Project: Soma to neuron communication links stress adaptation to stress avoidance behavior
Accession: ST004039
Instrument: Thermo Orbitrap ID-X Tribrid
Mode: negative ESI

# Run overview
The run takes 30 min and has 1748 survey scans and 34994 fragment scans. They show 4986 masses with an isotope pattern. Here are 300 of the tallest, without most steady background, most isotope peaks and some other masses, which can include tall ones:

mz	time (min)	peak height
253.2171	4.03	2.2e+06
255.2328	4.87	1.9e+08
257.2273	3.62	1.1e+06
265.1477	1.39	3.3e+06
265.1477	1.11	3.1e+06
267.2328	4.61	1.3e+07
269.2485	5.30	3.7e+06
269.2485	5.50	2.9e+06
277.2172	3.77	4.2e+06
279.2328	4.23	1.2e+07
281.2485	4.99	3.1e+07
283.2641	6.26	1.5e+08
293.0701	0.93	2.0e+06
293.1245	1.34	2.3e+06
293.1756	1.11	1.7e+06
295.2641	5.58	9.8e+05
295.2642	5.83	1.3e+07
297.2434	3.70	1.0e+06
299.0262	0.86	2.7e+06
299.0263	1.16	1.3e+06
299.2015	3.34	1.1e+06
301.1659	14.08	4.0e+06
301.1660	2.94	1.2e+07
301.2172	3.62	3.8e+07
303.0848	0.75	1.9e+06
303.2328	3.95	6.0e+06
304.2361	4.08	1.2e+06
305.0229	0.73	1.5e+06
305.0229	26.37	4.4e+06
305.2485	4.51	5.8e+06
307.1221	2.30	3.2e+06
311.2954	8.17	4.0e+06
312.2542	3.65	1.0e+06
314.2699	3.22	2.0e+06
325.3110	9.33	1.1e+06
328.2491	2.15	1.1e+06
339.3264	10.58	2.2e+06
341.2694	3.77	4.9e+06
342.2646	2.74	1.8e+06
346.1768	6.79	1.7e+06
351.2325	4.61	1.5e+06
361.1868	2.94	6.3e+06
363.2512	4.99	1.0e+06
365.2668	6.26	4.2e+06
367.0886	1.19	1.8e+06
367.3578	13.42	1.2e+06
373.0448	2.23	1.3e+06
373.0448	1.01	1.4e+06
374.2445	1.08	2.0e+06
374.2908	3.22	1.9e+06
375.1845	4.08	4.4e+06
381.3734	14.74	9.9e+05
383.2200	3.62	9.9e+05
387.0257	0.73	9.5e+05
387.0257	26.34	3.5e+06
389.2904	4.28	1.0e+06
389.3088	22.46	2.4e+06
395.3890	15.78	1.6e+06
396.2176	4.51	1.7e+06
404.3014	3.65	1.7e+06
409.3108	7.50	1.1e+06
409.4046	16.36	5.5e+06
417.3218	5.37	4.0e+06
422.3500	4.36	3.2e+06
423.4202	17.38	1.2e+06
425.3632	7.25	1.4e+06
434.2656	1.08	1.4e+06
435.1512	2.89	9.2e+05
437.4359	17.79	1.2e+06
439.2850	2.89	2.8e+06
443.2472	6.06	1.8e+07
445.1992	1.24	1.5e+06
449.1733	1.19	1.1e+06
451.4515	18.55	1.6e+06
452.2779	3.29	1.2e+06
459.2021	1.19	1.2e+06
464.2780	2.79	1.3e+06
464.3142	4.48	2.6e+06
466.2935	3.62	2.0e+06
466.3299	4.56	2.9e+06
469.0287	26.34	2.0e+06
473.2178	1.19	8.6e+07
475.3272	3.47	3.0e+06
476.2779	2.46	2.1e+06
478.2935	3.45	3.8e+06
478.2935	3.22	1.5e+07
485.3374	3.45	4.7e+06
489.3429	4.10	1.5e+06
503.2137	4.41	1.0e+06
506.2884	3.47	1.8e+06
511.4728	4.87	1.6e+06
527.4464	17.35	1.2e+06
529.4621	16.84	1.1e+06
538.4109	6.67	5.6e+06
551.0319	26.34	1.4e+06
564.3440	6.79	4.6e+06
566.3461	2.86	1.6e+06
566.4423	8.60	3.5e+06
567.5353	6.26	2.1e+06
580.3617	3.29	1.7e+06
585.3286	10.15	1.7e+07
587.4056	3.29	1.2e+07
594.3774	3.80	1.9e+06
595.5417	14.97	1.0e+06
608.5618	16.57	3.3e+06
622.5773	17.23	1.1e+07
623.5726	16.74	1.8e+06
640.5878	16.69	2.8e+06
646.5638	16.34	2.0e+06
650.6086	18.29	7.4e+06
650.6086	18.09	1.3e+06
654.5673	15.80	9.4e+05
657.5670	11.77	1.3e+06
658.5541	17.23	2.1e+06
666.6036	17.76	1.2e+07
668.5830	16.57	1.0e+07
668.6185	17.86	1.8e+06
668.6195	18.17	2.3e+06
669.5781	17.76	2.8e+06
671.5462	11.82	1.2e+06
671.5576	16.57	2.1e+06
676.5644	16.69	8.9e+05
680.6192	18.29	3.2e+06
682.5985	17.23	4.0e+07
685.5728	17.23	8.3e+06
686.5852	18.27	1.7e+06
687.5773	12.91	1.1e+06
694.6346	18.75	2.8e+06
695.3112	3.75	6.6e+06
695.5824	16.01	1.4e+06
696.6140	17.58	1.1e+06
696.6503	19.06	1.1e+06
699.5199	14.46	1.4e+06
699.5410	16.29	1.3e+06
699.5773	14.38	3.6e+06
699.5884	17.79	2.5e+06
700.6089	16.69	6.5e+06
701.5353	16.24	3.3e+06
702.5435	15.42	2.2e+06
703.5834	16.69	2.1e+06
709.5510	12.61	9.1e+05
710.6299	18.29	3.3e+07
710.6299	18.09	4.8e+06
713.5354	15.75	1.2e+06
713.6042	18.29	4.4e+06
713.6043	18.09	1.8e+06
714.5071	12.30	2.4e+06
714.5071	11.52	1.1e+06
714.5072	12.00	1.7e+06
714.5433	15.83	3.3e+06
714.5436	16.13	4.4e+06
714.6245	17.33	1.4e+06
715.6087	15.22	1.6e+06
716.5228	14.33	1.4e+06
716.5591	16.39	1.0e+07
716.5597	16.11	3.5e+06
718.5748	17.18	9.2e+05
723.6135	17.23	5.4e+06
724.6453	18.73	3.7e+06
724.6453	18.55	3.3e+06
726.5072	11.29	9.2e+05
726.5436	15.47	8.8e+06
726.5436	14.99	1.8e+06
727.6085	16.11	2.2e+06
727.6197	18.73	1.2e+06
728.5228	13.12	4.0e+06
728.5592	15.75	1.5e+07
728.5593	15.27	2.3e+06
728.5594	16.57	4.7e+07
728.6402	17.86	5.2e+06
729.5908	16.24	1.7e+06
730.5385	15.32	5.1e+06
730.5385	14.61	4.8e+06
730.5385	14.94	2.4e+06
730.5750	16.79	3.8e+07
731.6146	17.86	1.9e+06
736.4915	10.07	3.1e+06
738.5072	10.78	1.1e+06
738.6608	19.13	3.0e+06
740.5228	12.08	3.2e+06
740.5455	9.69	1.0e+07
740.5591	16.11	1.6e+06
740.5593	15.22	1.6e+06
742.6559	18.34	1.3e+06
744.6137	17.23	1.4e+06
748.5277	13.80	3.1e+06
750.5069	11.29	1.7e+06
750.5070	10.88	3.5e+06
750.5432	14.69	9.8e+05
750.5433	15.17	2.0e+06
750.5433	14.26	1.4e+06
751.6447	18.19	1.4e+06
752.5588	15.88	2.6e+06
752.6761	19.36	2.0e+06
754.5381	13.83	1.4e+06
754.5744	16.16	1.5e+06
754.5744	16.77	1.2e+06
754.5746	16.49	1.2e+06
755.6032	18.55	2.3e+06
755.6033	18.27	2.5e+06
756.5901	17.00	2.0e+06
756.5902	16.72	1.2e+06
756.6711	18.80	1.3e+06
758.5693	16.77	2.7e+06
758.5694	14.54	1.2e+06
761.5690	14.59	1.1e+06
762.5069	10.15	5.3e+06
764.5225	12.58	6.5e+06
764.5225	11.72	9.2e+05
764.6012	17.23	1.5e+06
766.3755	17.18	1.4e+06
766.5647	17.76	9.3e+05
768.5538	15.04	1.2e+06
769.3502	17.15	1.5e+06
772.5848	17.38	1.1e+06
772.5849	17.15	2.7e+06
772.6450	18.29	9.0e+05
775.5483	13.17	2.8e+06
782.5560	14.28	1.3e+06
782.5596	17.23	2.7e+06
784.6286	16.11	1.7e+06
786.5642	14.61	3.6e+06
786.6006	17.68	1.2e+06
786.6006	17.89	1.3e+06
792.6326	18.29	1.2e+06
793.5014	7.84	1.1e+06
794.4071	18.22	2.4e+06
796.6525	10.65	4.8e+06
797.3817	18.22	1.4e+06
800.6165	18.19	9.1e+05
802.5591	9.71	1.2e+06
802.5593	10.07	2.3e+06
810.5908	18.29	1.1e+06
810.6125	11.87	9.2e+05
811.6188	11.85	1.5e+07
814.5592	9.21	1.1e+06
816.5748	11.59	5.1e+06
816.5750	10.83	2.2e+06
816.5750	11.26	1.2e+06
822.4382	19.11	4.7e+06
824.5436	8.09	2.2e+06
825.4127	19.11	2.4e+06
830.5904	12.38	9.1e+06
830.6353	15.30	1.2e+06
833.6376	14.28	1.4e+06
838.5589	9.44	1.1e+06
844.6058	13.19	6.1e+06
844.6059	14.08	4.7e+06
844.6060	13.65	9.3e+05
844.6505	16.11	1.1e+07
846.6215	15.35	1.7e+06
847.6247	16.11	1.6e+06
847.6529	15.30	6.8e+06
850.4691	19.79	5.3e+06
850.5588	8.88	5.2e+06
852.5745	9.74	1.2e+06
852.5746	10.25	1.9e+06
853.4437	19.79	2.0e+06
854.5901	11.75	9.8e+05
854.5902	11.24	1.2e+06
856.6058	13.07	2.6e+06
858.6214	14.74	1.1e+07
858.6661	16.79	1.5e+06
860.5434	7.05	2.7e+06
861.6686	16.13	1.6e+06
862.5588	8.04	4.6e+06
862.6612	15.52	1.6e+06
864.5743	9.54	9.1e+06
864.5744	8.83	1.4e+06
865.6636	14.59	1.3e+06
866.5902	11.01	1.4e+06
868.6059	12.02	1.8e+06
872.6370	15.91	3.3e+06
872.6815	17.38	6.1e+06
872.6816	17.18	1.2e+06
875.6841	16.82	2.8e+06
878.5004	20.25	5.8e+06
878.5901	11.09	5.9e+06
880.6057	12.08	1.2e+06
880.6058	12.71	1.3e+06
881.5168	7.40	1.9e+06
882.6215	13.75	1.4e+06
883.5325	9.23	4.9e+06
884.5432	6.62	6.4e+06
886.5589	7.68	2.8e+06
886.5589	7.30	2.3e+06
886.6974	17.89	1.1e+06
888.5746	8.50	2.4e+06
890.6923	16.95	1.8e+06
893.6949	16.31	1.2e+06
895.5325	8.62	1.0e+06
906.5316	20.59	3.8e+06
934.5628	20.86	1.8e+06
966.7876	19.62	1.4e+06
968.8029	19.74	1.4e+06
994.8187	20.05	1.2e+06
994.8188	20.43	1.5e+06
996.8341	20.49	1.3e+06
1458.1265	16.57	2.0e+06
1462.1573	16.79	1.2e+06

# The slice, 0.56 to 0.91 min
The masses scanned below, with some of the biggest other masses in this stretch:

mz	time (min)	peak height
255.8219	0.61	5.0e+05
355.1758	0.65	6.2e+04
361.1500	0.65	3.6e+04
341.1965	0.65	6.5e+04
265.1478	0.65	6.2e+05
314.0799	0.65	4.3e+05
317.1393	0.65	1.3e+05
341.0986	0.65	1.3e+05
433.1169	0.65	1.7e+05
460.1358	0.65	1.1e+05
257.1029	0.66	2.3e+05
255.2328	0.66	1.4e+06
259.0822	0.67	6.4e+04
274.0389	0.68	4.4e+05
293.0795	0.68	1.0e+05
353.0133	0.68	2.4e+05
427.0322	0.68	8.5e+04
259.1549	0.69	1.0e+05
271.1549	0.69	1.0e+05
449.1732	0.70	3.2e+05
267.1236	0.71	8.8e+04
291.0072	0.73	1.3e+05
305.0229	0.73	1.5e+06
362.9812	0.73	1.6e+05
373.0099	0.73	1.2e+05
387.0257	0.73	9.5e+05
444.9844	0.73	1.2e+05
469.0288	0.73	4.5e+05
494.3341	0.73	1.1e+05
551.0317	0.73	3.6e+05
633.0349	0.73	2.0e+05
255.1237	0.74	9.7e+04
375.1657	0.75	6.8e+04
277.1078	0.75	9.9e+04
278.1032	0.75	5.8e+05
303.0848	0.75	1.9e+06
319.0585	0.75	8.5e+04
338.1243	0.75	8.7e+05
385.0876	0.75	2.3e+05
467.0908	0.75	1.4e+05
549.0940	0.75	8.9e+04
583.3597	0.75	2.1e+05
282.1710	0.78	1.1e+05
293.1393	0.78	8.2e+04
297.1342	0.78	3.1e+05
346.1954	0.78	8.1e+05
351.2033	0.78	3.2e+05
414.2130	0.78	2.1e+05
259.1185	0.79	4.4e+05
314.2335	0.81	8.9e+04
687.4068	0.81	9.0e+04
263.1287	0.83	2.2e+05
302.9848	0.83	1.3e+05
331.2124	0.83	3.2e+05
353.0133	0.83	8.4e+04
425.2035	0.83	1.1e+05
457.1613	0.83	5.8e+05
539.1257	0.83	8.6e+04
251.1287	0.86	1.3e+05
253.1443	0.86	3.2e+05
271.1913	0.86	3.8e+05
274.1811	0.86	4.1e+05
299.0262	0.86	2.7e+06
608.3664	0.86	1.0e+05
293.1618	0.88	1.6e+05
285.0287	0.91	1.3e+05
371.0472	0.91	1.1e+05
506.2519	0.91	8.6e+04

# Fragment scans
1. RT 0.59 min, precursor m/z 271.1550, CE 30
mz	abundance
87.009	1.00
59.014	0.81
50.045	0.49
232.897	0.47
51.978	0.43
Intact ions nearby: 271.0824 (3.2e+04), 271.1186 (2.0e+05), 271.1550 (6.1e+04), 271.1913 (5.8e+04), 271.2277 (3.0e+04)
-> Composition C14H23O5-; not identified further.
Annotated peaks:
59.014 = C2H3O2-
87.009 = C3H3O3-

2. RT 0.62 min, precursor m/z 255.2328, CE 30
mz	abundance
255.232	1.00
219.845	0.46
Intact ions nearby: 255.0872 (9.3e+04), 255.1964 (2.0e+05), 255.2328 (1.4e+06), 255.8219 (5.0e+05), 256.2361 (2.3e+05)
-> Composition C16H31O2-; not identified further. This scan alone may not settle the call.

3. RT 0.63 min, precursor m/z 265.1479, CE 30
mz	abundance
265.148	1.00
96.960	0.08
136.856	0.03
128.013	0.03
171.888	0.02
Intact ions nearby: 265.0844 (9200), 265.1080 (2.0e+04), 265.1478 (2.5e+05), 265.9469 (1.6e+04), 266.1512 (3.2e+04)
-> Tentative composition C12H25O4S-. This scan alone may not settle the call.
Annotated peaks:
96.960 = HO4S-
265.148 = C12H25O4S- precursor
Possible structures for C12H26O4S [M-H]- (probability):
Dodecyl sulfate, CCCCCCCCCCCCOS(=O)(=O)O 0.11
not listed 0.89

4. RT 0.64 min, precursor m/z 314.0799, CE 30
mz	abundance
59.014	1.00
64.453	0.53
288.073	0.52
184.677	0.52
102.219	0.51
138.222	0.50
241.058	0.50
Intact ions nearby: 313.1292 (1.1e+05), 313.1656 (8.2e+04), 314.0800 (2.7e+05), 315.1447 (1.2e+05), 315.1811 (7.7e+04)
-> Tentative composition C14H17ClNO5-. This ion alone may not settle the call. Much of the strong signal is not assigned to this ion.

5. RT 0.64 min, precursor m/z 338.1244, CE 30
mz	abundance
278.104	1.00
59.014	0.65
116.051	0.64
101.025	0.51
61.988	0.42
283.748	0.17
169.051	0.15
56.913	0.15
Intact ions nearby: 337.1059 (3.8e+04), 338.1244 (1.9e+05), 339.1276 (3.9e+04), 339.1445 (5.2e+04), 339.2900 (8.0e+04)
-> Composition C16H20NO7-; not identified further.
Annotated peaks:
59.014 = C2H3O2-
101.025 = C4H5O3-
116.051 = C8H6N-
169.051 = C8H9O4-
278.104 = C14H16NO5-

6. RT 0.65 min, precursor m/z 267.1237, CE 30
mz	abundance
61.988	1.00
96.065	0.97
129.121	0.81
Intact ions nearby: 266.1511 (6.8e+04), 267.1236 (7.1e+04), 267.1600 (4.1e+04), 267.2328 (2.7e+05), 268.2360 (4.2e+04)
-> Tentative composition C14H19O5-. This ion alone may not settle the call. The spectrum may be mixed.

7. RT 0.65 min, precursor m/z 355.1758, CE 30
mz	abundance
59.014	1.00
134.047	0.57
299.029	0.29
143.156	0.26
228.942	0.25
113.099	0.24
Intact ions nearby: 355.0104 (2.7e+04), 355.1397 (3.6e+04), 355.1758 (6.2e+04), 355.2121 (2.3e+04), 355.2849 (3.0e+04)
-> Tentative composition C18H27O7-. This scan alone may not settle the call. Much of the strong signal is not assigned to this ion. The spectrum may be mixed.

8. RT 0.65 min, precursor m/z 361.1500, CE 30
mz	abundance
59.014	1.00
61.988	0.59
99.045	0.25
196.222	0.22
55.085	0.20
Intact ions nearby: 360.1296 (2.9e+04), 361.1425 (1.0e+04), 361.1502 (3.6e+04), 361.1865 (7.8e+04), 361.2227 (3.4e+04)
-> Tentative composition C16H25O9-. The spectrum may be mixed.
Annotated peaks:
59.014 = C2H3O2-
99.045 = C5H7O2-

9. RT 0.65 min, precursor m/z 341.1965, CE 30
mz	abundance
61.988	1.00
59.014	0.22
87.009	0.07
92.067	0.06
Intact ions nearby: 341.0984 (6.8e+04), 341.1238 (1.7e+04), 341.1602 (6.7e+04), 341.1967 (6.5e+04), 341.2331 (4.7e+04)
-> Composition C18H29O6-; not identified further. This scan alone may not settle the call. Much of the strong signal is not assigned to this ion. The spectrum may be mixed.

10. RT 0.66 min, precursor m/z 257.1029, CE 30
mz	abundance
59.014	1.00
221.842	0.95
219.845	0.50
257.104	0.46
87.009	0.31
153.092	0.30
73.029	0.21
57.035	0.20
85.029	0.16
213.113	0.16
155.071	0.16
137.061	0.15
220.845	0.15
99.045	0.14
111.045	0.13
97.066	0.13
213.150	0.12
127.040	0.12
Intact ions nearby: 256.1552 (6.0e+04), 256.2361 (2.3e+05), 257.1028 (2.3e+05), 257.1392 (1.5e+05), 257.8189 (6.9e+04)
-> Composition C12H17O6-; not identified further.
Annotated peaks:
57.035 = C3H5O-
59.014 = C2H3O2-
73.029 = C3H5O2-
85.029 = C4H5O2-
87.009 = C3H3O3-
97.066 = C6H9O-
99.045 = C5H7O2-
111.045 = C6H7O2-
127.040 = C6H7O3-
137.061 = C8H9O2-
153.092 = C9H13O2-
155.071 = C8H11O3-
213.113 = C11H17O4-
257.104 = C12H17O6- precursor

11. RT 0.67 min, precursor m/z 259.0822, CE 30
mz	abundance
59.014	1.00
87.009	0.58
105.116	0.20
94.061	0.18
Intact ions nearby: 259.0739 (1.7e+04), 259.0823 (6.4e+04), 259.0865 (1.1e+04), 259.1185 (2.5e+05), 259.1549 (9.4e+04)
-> Composition C11H15O7-; not identified further.
Annotated peaks:
59.014 = C2H3O2-
87.009 = C3H3O3-

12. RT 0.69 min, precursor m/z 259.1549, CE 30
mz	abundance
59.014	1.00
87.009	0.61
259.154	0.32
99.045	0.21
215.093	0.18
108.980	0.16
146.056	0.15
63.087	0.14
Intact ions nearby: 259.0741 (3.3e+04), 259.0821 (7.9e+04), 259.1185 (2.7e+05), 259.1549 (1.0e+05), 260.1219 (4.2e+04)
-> Composition C13H23O5-; not identified further.
Annotated peaks:
59.014 = C2H3O2-
87.009 = C3H3O3-
99.045 = C5H7O2-
215.093 = C10H15O5-
259.154 = C13H23O5- precursor

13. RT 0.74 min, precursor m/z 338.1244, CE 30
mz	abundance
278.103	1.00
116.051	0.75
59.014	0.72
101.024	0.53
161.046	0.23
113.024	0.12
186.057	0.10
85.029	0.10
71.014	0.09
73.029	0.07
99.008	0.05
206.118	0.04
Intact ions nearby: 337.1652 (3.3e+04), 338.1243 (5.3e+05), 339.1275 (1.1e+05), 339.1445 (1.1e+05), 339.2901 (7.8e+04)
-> Composition C16H20NO7-; not identified further.
Annotated peaks:
59.014 = C2H3O2-
71.014 = C3H3O2-
73.029 = C3H5O2-
85.029 = C4H5O2-
99.008 = C4H3O3-
101.024 = C4H5O3-
113.024 = C5H5O3-
116.051 = C8H6N-
161.046 = C6H9O5-
186.057 = C11H8NO2-
206.118 = C12H16NO2-
278.103 = C14H16NO5-

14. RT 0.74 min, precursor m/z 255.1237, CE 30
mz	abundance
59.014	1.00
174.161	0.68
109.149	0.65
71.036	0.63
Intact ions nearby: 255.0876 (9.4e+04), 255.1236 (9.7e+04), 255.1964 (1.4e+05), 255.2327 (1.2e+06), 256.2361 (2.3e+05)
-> Composition C13H19O5-; not identified further. This scan alone may not settle the call. The spectrum may be mixed.

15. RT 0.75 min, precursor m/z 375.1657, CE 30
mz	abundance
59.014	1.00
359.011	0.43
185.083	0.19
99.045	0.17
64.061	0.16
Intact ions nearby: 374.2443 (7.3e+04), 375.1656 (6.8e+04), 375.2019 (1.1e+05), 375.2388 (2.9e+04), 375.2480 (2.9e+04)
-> Tentative composition C17H27O9-. The spectrum may be mixed.
Annotated peaks:
59.014 = C2H3O2-
99.045 = C5H7O2-

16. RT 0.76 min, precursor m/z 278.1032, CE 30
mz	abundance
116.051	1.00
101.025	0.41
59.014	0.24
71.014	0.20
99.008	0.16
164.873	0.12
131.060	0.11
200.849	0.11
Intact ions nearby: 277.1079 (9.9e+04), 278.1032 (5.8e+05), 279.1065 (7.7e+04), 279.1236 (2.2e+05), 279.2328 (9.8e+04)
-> Comes out with scan 5, which has this ion among its fragments, so it may be a piece formed before the scan. Without that clue: Tentative composition C14H16NO5-.
Annotated peaks:
59.014 = C2H3O2-
71.014 = C3H3O2-
99.008 = C4H3O3-
101.025 = C4H5O3-
116.051 = C8H6N-

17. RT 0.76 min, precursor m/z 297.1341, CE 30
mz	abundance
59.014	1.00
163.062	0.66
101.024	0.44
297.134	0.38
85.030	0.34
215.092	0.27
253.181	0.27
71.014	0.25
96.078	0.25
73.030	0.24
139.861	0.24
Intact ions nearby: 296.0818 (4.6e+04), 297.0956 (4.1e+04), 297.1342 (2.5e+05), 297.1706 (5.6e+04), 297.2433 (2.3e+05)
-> Composition C15H21O6-; not identified further.
Annotated peaks:
59.014 = C2H3O2-
71.014 = C3H3O2-
73.030 = C3H5O2-
85.030 = C4H5O2-
101.024 = C4H5O3-
163.062 = C6H11O5-
215.092 = C10H15O5-
297.134 = C15H21O6- precursor

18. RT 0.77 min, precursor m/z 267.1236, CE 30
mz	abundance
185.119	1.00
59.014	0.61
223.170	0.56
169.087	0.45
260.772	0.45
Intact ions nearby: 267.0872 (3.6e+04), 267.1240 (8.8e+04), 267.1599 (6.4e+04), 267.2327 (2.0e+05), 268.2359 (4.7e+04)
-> Composition C14H19O5-; not identified further.
Annotated peaks:
59.014 = C2H3O2-
169.087 = C9H13O3-
185.119 = C10H17O3-

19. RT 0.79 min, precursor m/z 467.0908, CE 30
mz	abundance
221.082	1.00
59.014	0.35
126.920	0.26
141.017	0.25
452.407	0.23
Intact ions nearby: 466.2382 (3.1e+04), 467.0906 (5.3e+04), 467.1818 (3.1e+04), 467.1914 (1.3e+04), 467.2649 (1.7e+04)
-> Ranked ion formulas (unconfirmed): C23H19N2O7S-, score 0.15. The spectrum may be mixed.

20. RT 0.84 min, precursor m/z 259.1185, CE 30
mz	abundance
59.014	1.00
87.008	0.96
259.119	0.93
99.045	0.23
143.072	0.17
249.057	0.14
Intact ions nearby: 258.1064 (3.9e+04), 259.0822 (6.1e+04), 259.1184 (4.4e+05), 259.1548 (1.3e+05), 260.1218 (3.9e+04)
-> Composition C12H19O6-; not identified further.
Annotated peaks:
59.014 = C2H3O2-
87.008 = C3H3O3-
99.045 = C5H7O2-
143.072 = C7H11O3-
259.119 = C12H19O6- precursor

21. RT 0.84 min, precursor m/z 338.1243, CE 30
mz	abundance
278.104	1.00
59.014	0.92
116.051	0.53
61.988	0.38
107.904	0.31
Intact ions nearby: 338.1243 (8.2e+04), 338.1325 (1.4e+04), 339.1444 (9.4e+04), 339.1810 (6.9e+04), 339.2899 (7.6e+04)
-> Composition C16H20NO7-; not identified further.
Annotated peaks:
59.014 = C2H3O2-
116.051 = C8H6N-
278.104 = C14H16NO5-

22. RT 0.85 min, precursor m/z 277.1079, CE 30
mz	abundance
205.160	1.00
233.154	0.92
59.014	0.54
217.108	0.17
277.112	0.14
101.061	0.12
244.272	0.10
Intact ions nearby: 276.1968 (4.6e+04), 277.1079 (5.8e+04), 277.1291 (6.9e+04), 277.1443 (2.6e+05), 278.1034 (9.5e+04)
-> Composition C15H17O5-; not identified further. This scan alone may not settle the call. Much of the strong signal is not assigned to this ion. The spectrum may be mixed.

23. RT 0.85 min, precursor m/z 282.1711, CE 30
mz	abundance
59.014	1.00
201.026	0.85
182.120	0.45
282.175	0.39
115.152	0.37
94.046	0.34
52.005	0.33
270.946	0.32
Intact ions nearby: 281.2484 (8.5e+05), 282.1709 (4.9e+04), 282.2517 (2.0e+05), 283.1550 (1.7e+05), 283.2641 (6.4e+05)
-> Tentative composition C15H24NO4-. This scan alone may not settle the call. The spectrum may be mixed.

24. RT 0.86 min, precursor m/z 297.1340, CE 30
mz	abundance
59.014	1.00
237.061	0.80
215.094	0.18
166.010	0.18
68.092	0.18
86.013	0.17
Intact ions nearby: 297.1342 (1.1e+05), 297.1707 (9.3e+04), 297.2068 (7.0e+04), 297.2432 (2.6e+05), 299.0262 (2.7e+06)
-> Tentative composition C15H21O6-. The spectrum may be mixed.

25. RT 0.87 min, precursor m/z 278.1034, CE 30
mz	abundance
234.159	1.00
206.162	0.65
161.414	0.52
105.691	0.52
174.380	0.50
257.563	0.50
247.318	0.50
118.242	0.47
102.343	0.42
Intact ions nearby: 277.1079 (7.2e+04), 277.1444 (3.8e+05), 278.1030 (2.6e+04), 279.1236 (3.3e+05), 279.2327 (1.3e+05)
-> This mass peaks at the same time as that of scan 5, whose fragments include this mass, so it may be a piece formed before the scan. Without that clue: Tentative composition C14H16NO5-. This scan alone may not settle the call. Much of the strong signal is not assigned to this ion. The spectrum may be mixed.

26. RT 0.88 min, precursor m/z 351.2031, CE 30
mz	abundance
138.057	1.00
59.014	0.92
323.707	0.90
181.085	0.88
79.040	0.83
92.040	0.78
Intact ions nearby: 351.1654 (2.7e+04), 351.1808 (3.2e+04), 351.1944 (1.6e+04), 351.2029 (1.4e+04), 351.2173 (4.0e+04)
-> Tentative composition C16H31O8-. This ion alone may not settle the call. Much of the strong signal is not assigned to this ion. The spectrum may be mixed.

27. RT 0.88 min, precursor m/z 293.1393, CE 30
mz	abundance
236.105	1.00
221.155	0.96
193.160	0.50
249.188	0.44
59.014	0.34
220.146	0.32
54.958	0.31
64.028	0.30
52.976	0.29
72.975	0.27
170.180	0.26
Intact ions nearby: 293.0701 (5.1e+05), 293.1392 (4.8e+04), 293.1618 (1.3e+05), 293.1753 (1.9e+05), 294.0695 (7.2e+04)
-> Tentative composition C16H21O5-. The spectrum may be mixed.
Annotated peaks:
59.014 = C2H3O2-
193.160 = C13H21O-
220.146 = C14H20O2-•
221.155 = C14H21O2-
236.105 = C13H16O4-•

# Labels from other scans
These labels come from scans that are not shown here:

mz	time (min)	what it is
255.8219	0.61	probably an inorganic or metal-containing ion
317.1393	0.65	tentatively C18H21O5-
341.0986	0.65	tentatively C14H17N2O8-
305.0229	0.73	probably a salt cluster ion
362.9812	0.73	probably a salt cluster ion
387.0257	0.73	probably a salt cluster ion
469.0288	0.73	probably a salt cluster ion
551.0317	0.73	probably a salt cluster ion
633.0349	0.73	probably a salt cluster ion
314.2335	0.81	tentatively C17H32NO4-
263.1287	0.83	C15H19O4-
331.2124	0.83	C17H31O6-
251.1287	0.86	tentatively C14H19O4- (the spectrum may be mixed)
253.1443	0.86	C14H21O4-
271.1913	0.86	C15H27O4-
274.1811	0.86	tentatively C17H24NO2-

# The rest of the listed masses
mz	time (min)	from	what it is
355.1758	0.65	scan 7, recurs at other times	tentatively C18H27O7- (the spectrum may be mixed) (perhaps background, or a peak's tail)
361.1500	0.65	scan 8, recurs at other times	tentatively C16H25O9- (the spectrum may be mixed) (perhaps background, or a peak's tail)
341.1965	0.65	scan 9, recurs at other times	probably C18H29O6- (the spectrum may be mixed) (perhaps background, or a peak's tail)
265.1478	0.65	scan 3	tentatively C12H25O4S-
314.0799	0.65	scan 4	tentatively C14H17ClNO5- (the spectrum may be mixed)
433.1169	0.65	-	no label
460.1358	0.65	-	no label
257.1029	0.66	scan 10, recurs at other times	C12H17O6- (perhaps background, or a peak's tail)
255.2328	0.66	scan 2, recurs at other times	probably C16H31O2- (perhaps background, or a peak's tail)
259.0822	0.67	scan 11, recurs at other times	C11H15O7- (perhaps background, or a peak's tail)
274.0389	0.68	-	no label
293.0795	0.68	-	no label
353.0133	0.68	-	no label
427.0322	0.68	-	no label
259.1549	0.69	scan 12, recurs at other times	C13H23O5- (perhaps background, or a peak's tail)
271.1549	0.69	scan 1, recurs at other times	C14H23O5- (perhaps background, or a peak's tail)
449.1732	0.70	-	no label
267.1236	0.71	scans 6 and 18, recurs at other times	tentatively C14H19O5- (the spectrum may be mixed) (perhaps background, or a peak's tail)
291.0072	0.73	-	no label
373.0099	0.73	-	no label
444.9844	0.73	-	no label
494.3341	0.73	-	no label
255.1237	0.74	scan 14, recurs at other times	probably C13H19O5- (the spectrum may be mixed) (perhaps background, or a peak's tail)
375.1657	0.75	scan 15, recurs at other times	tentatively C17H27O9- (the spectrum may be mixed) (perhaps background, or a peak's tail)
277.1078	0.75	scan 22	probably C15H17O5- (the spectrum may be mixed)
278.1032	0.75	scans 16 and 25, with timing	C14H16NO5-, probably an in-source fragment of the molecule that gives 338.1243 (C16H20NO7-)
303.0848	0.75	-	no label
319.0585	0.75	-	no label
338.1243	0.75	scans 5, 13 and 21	C16H20NO7-
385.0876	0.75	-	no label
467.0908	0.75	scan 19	no label
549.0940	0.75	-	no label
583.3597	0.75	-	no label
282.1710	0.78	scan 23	tentatively C15H24NO4- (the spectrum may be mixed)
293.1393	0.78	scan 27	tentatively C16H21O5- (the spectrum may be mixed)
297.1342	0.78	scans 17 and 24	C15H21O6-
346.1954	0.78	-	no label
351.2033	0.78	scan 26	tentatively C16H31O8- (the spectrum may be mixed)
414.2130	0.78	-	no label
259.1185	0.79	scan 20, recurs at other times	C12H19O6- (perhaps background, or a peak's tail)
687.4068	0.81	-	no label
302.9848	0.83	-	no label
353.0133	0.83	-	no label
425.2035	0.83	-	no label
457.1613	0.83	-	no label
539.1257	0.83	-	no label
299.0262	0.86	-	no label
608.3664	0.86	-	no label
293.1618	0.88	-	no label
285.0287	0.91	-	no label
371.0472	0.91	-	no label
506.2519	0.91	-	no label